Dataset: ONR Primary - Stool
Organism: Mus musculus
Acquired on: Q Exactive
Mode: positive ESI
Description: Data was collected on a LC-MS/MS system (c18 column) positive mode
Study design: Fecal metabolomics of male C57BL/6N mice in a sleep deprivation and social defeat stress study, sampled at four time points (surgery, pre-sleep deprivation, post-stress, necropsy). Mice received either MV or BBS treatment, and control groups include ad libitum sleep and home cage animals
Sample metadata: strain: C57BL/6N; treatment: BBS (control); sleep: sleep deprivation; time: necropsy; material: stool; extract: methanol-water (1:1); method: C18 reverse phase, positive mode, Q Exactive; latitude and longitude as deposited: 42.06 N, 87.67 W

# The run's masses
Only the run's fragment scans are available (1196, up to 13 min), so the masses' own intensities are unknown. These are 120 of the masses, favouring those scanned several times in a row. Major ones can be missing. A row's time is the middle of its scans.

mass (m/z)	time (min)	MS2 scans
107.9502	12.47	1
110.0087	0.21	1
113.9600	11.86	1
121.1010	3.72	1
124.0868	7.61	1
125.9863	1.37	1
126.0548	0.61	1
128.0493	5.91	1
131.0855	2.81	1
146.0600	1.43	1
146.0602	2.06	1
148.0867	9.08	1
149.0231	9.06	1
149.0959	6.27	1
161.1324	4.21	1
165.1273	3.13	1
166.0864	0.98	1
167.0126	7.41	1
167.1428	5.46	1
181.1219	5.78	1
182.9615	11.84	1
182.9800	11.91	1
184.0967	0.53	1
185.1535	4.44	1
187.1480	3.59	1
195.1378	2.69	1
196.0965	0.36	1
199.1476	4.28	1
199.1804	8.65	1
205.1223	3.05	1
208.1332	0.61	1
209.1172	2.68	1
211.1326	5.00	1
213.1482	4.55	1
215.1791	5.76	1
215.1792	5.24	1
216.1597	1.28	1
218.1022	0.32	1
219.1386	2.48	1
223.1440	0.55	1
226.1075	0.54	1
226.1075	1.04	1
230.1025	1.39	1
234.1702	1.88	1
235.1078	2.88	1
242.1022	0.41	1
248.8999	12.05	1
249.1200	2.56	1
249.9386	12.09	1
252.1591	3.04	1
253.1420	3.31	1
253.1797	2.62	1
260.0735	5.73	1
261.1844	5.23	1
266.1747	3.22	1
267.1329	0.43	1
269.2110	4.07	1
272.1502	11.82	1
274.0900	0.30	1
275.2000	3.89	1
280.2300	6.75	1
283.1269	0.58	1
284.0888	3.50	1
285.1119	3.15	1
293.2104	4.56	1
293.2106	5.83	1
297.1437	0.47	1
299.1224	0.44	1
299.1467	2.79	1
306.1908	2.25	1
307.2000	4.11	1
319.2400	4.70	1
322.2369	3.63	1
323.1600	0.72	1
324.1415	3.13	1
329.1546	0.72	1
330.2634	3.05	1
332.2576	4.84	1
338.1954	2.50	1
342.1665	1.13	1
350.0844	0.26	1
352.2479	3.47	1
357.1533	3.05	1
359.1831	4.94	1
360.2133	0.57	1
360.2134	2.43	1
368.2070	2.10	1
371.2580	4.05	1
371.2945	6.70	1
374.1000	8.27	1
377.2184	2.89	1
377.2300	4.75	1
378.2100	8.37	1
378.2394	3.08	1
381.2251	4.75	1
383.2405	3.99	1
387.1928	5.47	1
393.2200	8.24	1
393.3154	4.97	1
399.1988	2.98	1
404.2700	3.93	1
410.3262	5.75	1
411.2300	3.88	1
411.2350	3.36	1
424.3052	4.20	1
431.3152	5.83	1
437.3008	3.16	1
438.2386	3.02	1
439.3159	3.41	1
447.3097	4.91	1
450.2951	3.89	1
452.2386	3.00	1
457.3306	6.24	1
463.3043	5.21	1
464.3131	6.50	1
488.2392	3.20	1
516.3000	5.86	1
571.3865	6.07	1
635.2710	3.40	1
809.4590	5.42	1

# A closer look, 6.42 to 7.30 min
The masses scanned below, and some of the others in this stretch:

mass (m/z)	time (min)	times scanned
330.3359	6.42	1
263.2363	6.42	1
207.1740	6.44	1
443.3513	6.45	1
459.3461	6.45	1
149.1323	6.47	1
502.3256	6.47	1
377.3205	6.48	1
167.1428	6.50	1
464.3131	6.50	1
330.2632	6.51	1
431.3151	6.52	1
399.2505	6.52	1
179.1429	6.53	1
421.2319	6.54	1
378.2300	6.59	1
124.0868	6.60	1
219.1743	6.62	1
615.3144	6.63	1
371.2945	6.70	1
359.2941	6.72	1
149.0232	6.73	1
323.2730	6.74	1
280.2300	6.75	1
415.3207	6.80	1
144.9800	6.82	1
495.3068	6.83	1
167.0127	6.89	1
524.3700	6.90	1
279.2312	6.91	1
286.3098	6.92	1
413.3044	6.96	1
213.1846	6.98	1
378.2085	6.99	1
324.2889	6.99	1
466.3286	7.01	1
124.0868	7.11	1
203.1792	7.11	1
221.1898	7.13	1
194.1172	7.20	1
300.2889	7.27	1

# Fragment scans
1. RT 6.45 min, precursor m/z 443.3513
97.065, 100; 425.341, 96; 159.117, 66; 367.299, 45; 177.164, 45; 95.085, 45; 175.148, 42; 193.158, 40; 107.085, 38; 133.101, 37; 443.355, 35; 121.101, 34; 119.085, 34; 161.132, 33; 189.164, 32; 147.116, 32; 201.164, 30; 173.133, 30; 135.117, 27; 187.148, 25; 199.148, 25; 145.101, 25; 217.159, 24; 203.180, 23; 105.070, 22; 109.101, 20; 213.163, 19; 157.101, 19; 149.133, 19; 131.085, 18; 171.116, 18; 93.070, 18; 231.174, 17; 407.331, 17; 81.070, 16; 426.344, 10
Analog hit: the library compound | C=C(C)C1CCC2(C(=O)O)CCC3(C)C(CCC4C5(C)CCC(=O)C(C)(C)C5C(O)CC43C)C12 | [M+H]+ | delta -27.9949 | -CO. So [M+H]+ of C29H46O3. The scaffold is a hypothesis.
Fragment ions:
- 81.070: C6H9+
- 93.070: C7H9+
- 95.085: C7H11+
- 105.070: C8H9+
- 107.085: C8H11+
- 109.101: C8H13+
- 119.085: C9H11+
- 121.101: C9H13+
- 131.085: C10H11+
- 133.101: C10H13+
- 135.117: C10H15+
- 145.101: C11H13+
- 147.116: C11H15+
- 149.133: C11H17+
- 157.101: C12H13+
- 159.117: C12H15+
- 161.132: C12H17+
- 171.116: C13H15+
- 173.133: C13H17+
- 175.148: C13H19+
- 177.164: C13H21+
- 187.148: C14H19+
- 189.164: C14H21+
- 193.158: C13H21O+
- 199.148: C15H19+
- 201.164: C15H21+
- 203.180: C15H23+
- 213.163: C16H21+
- 217.159: C15H21O+
- 231.174: C16H23O+
- 407.331: C29H43O+ (loss of 2 H2O)
- 425.341: C29H45O2+ (loss of H2O)
- 443.355: C29H47O3+ (precursor)

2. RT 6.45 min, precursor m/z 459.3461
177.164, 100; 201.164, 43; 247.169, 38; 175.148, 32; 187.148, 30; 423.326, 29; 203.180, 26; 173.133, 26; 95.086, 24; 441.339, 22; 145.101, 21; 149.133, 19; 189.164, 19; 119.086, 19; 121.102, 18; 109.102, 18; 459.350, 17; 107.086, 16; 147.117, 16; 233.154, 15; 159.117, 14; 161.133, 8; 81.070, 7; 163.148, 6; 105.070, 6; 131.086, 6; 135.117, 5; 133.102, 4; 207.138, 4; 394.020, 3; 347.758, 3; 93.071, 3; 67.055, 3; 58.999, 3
Ion C29H47O4+, likely [M+H]+ of C29H46O4; structure open. Likely class: Prenol lipids.
Fragment ions:
- 81.070: C6H9+
- 95.086: C7H11+
- 105.070: C8H9+
- 107.086: C8H11+
- 109.102: C8H13+
- 119.086: C9H11+
- 121.102: C9H13+
- 131.086: C10H11+
- 133.102: C10H13+
- 135.117: C10H15+
- 145.101: C11H13+
- 147.117: C11H15+
- 149.133: C11H17+
- 159.117: C12H15+
- 161.133: C12H17+
- 163.148: C12H19+
- 173.133: C13H17+
- 175.148: C13H19+
- 177.164: C13H21+
- 187.148: C14H19+
- 189.164: C14H21+
- 201.164: C15H21+
- 203.180: C15H23+
- 207.138: C13H19O2+
- 233.154: C15H21O2+
- 247.169: C16H23O2+
- 423.326: C29H43O2+ (loss of 2 H2O)
- 459.350: C29H47O4+ (precursor)

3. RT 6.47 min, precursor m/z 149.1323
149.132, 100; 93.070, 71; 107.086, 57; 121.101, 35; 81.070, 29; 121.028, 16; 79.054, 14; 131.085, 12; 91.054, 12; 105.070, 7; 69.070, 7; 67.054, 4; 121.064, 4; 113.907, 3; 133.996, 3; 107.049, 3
The ion is C11H17+.
Fragment ions:
- 67.054: C5H7+ (loss of C6H10)
- 69.070: C5H9+ (loss of C6H8)
- 79.054: C6H7+ (loss of C5H10)
- 81.070: C6H9+ (loss of C5H8)
- 91.054: C7H7+ (loss of C4H10)
- 93.070: C7H9+ (loss of C4H8)
- 105.070: C8H9+ (loss of C3H8)
- 107.086: C8H11+ (loss of C3H6)
- 121.101: C9H13+ (loss of C2H4)
- 149.132: C11H17+ (precursor)

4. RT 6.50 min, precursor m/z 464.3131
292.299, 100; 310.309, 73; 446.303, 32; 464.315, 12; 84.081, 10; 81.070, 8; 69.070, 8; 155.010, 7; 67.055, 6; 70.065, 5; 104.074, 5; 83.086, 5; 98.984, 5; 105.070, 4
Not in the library, but it fragments like LPE O-16:1 offset by +26.0157 = +C2H2. Ion C23H47NO6P+, neutral C23H46NO6P. Most simply C2H2 more (two carbons and a double bond), position undetermined. The link is tentative.
Fragment ions:
- 81.070: C6H9+
- 83.086: C6H11+
- 84.081: C5H10N+
- 98.984: H4O4P+
- 105.070: C8H9+
- 155.010: C3H8O5P+
- 292.299: C20H38N+ (loss of C3H9O6P)
- 310.309: C20H40NO+ (loss of C3H7O5P)
- 446.303: C23H45NO5P+ (loss of H2O)
- 464.315: C23H47NO6P+ (precursor)

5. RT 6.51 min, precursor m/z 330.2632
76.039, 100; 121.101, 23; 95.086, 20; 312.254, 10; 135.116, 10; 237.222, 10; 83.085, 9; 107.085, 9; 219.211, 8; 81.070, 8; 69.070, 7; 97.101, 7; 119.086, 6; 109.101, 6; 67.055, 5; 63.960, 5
Neutral formula C18H35NO4 ([M+H]+); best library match 3-hydroxyhexadecanoyl glycine, SMILES CCCCCCCCCCCCCC(O)CC(=O)NCC(=O)O. The spectrum does not place double bonds or branches. Belongs to Organic acids and derivatives / Carboxylic acids and derivatives.
Fragment ions:
- 67.055: C5H7+
- 69.070: C5H9+
- 76.039: C2H6NO2+
- 81.070: C6H9+
- 83.085: C6H11+
- 95.086: C7H11+
- 97.101: C7H13+
- 107.085: C8H11+
- 109.101: C8H13+
- 121.101: C9H13+
- 135.116: C10H15+
- 219.211: C16H27+
- 237.222: C16H29O+ (loss of C2H7NO3)
- 312.254: C18H34NO3+ (loss of H2O)

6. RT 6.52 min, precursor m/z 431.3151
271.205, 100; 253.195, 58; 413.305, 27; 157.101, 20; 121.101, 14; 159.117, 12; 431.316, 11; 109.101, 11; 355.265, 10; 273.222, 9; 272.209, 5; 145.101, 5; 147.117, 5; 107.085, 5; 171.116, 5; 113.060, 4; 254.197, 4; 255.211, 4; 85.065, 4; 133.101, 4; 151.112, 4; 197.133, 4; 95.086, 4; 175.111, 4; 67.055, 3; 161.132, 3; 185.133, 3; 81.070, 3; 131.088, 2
The ion is C27H43O4+. Likely class: Steroids and steroid derivatives.
Fragment ions:
- 85.065: C5H9O+
- 107.085: C8H11+
- 109.101: C8H13+
- 113.060: C6H9O2+
- 121.101: C9H13+
- 133.101: C10H13+
- 145.101: C11H13+
- 147.117: C11H15+
- 157.101: C12H13+
- 159.117: C12H15+
- 171.116: C13H15+
- 253.195: C19H25+ (loss of C8H18O4)
- 255.211: C19H27+ (loss of C8H16O4)
- 271.205: C19H27O+ (loss of C8H16O3)
- 273.222: C19H29O+ (loss of C8H14O3)
- 413.305: C27H41O3+ (loss of H2O)
- 431.316: C27H43O4+ (precursor)

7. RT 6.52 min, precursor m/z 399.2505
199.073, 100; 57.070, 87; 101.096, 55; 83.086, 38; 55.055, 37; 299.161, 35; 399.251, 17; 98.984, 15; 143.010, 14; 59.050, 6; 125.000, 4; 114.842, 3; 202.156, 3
Tri(butoxyethyl)phosphate, CCCCOCCOP(=O)(OCCOCCCC)OCCOCCCC; C18H39O7P, [M+H]+. No standard was run. Likely class: Organic phosphoric acids and derivatives.
Candidates for C18H39O7P [M+H]+, with the chance of each:
- Tri(butoxyethyl)phosphate, CCCCOCCOP(=O)(OCCOCCCC)OCCOCCCC (0.97)
- none of these (0.03)
Fragment ions:
- 55.055: C4H7+
- 57.070: C4H9+
- 59.050: C3H7O+
- 83.086: C6H11+
- 98.984: H4O4P+
- 101.096: C6H13O+
- 125.000: C2H6O4P+
- 143.010: C2H8O5P+
- 199.073: C6H16O5P+
- 299.161: C12H28O6P+ (loss of C6H12O)
- 399.251: C18H40O7P+ (precursor)

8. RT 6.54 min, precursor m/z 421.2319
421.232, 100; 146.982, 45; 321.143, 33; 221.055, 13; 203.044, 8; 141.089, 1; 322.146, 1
Elutes with scan 7, and the two masses fit one molecule, C18H39O7P, as [M+H]+ there and [M+Na]+ here. The ion is then C18H39NaO7P+.
Candidates for C18H39O7P [M+Na]+, with the chance of each:
- Tri(butoxyethyl)phosphate, CCCCOCCOP(=O)(OCCOCCCC)OCCOCCCC (0.17)
- none of these (0.83)
Fragment ions:
- 146.982: C2H5NaO4P+
- 203.044: C6H13NaO4P+
- 221.055: C6H15NaO5P+
- 321.143: C12H27NaO6P+ (loss of C6H12O)
- 421.232: C18H39NaO7P+ (precursor)

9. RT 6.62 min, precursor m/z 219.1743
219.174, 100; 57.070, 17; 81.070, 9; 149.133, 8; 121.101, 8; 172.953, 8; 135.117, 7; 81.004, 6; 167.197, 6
The ion is C15H23O+.
Candidates for C15H22O [M+H]+, with the chance of each:
- CC(=CC=C1C(C)=CCCC1(C)C)CC=O (0.17)
- C=C1C2CCC(C2)C1(C)CCC=C(C)C=O (0.06)
- 2-ethynyl-2,6,9,10-tetramethyl-1-oxaspiro[4.5]dec-6-ene, C#CC1(C)CCC2(O1)C(C)=CCC(C)C2C (0.05)
- none of these (0.72)
Fragment ions:
- 57.070: C4H9+ (loss of C11H14O)
- 81.070: C6H9+ (loss of C9H14O)
- 121.101: C9H13+ (loss of C6H10O)
- 135.117: C10H15+ (loss of C5H8O)
- 149.133: C11H17+ (loss of C4H6O)
- 219.174: C15H23O+ (precursor)

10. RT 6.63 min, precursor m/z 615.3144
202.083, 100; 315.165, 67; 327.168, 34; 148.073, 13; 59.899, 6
Ion C33H44N4NaO6+, likely [M+Na]+ of C33H44N4O6; structure open. Likely class: Tetrapyrroles and derivatives.
Candidates for C33H44N4O6 [M+Na]+, with the chance of each:
- C=CC1=C(C)C(Cc2[nH]c(CC3=C(CCC(=O)O)C(C)C(=CC4NC(=O)C(C)C4CC)N3)c(CCC(=O)O)c2C)NC1=O (0.14)
- none of these (0.86)
Fragment ions:
- 148.073: C7H11NNaO+
- 202.083: C10H13NNaO2+
- 315.165: C13H23N4O5+
- 327.168: C17H24N2NaO3+

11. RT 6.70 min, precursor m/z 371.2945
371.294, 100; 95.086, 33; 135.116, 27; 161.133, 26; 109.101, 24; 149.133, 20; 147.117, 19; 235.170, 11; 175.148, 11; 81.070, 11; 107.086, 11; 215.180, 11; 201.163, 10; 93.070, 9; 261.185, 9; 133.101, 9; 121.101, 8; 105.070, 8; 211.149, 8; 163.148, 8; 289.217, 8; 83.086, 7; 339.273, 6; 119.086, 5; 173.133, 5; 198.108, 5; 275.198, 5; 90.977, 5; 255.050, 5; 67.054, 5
The ion is C25H39O2+. Likely class: Steroids and steroid derivatives.
Fragment ions:
- 67.054: C5H7+
- 81.070: C6H9+
- 83.086: C6H11+
- 93.070: C7H9+
- 95.086: C7H11+
- 105.070: C8H9+
- 107.086: C8H11+
- 109.101: C8H13+
- 119.086: C9H11+
- 121.101: C9H13+
- 133.101: C10H13+
- 135.116: C10H15+
- 147.117: C11H15+
- 149.133: C11H17+
- 161.133: C12H17+
- 163.148: C12H19+
- 173.133: C13H17+ (loss of C12H22O2)
- 175.148: C13H19+ (loss of C12H20O2)
- 201.163: C15H21+ (loss of C10H18O2)
- 211.149: C16H19+ (loss of C9H20O2)
- 215.180: C16H23+ (loss of C9H16O2)
- 235.170: C15H23O2+ (loss of C10H16)
- 261.185: C17H25O2+ (loss of C8H14)
- 289.217: C19H29O2+ (loss of C6H10)
- 371.294: C25H39O2+ (precursor)

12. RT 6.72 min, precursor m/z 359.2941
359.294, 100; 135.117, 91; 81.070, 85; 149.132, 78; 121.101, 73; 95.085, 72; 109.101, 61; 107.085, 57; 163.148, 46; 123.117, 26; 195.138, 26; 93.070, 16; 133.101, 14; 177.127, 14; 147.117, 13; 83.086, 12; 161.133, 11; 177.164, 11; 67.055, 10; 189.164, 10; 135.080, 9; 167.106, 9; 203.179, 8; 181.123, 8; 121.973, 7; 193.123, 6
Neutral formula C24H40O3 ([M+H-H2O]+); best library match Lithocholic acid, SMILES CC(CCC(=O)O)C1CCC2C3CCC4CC(O)CCC4(C)C3CCC12C. Stereochemistry is not determined. Class: Lipids and lipid-like molecules / Steroids and steroid derivatives.
Fragment ions:
- 67.055: C5H7+
- 81.070: C6H9+
- 83.086: C6H11+
- 93.070: C7H9+
- 95.085: C7H11+
- 107.085: C8H11+
- 109.101: C8H13+
- 121.101: C9H13+
- 123.117: C9H15+
- 133.101: C10H13+
- 135.080: C9H11O+
- 135.117: C10H15+
- 147.117: C11H15+
- 149.132: C11H17+
- 161.133: C12H17+ (loss of C12H22O2)
- 163.148: C12H19+ (loss of C12H20O2)
- 167.106: C10H15O2+ (loss of C14H24)
- 177.127: C12H17O+ (loss of C12H22O)
- 177.164: C13H21+ (loss of C11H18O2)
- 189.164: C14H21+ (loss of C10H18O2)
- 195.138: C12H19O2+ (loss of C12H20)
- 203.179: C15H23+ (loss of C9H16O2)
- 359.294: C24H39O2+ (precursor)

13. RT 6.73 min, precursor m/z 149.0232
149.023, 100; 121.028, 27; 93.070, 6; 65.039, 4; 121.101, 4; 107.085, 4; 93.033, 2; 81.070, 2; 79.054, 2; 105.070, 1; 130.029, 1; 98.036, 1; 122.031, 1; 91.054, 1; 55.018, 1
The ion is C8H5O3+.
Fragment ions:
- 65.039: C5H5+ (loss of C3O3)
- 93.033: C6H5O+ (loss of C2O2)
- 121.028: C7H5O2+ (loss of CO)
- 149.023: C8H5O3+ (precursor)

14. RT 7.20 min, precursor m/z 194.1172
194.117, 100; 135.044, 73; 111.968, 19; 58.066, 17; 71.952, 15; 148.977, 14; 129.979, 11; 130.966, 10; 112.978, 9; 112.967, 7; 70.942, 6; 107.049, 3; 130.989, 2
Tentatively (4-carboxyphenyl)methyl-trimethylazanium, C[N+](C)(C)Cc1ccc(C(=O)O)cc1 (C11H16NO2, [M]+).
Candidates for C11H16NO2 [M]+, with the chance of each:
- (4-carboxyphenyl)methyl-trimethylazanium, C[N+](C)(C)Cc1ccc(C(=O)O)cc1 (0.53)
- none of these (0.47)
Fragment ions:
- 58.066: C3H8N+ (loss of C8H8O2)
- 107.049: C7H7O+ (loss of C4H9NO)
- 135.044: C8H7O2+ (loss of C3H9N)
- 194.117: C11H16NO2+ (precursor)

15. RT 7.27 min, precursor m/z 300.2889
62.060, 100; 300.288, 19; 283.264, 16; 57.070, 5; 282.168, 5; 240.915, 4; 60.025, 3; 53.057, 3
Fragments are those of a N-acylethanolamine. Mass fits NAE 16:0, C18H37NO2, as [M+H]+. Branching and the place of the chain on the backbone are not determined.
Fragment ions:
- 57.070: C4H9+
- 62.060: C2H8NO+
- 283.264: C18H35O2+ (loss of NH3)
- 300.288: C18H38NO2+ (precursor)

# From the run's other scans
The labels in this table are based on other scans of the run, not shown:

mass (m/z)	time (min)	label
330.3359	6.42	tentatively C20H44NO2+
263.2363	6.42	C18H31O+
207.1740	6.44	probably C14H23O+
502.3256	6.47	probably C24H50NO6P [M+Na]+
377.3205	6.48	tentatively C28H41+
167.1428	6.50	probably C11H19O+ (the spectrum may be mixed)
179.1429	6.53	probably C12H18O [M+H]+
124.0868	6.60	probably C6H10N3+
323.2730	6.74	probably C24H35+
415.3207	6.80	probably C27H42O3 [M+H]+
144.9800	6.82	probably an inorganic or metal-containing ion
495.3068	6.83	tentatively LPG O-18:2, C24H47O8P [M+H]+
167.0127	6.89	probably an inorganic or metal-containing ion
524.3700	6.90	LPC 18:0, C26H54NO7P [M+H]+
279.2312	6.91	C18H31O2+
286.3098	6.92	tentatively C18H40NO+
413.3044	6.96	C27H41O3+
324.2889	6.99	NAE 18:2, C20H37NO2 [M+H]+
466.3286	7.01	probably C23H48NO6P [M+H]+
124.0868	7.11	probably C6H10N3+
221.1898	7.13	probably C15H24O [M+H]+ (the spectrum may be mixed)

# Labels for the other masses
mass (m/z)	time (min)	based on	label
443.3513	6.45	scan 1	probably C29H46O3 [M+H]+
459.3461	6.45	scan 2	probably C29H46O4 [M+H]+
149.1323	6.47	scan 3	C11H17+
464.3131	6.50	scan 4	C23H47NO6P+
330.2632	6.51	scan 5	putatively 3-hydroxyhexadecanoyl glycine or an isomer, C18H35NO4 [M+H]+
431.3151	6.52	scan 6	C27H43O4+
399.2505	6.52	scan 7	Tri(butoxyethyl)phosphate, C18H39O7P [M+H]+, usually a lab contaminant
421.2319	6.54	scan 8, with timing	probably [M+Na]+ of the molecule that gives 399.2505 (Tri(butoxyethyl)phosphate), usually a lab contaminant
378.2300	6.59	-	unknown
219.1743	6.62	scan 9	C15H23O+
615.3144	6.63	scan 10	probably C33H44N4O6 [M+Na]+
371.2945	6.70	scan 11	C25H39O2+
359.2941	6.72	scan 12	putatively Lithocholic acid, C24H40O3 [M+H-H2O]+
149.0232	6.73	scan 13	C8H5O3+
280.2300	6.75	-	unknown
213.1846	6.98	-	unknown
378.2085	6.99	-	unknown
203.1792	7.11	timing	probably [M+H-H2O]+ of the molecule that gives 221.1898 (C15H24O)
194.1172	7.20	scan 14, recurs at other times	tentatively (4-carboxyphenyl)methyl-trimethylazanium, C11H16NO2 [M]+, usually a lab contaminant (perhaps background, or a peak's tail)
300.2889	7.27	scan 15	NAE 16:0, C18H37NO2 [M+H]+

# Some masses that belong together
- At 6.52 min, 2 masses probably come from one molecule, Tri(butoxyethyl)phosphate (C18H39O7P), usually a lab contaminant: 399.2505 [M+H]+ and 421.2319 [M+Na]+.
- At 7.13 min, 2 masses probably come from one molecule, C15H24O: 221.1898 [M+H]+ and 203.1792 [M+H-H2O]+.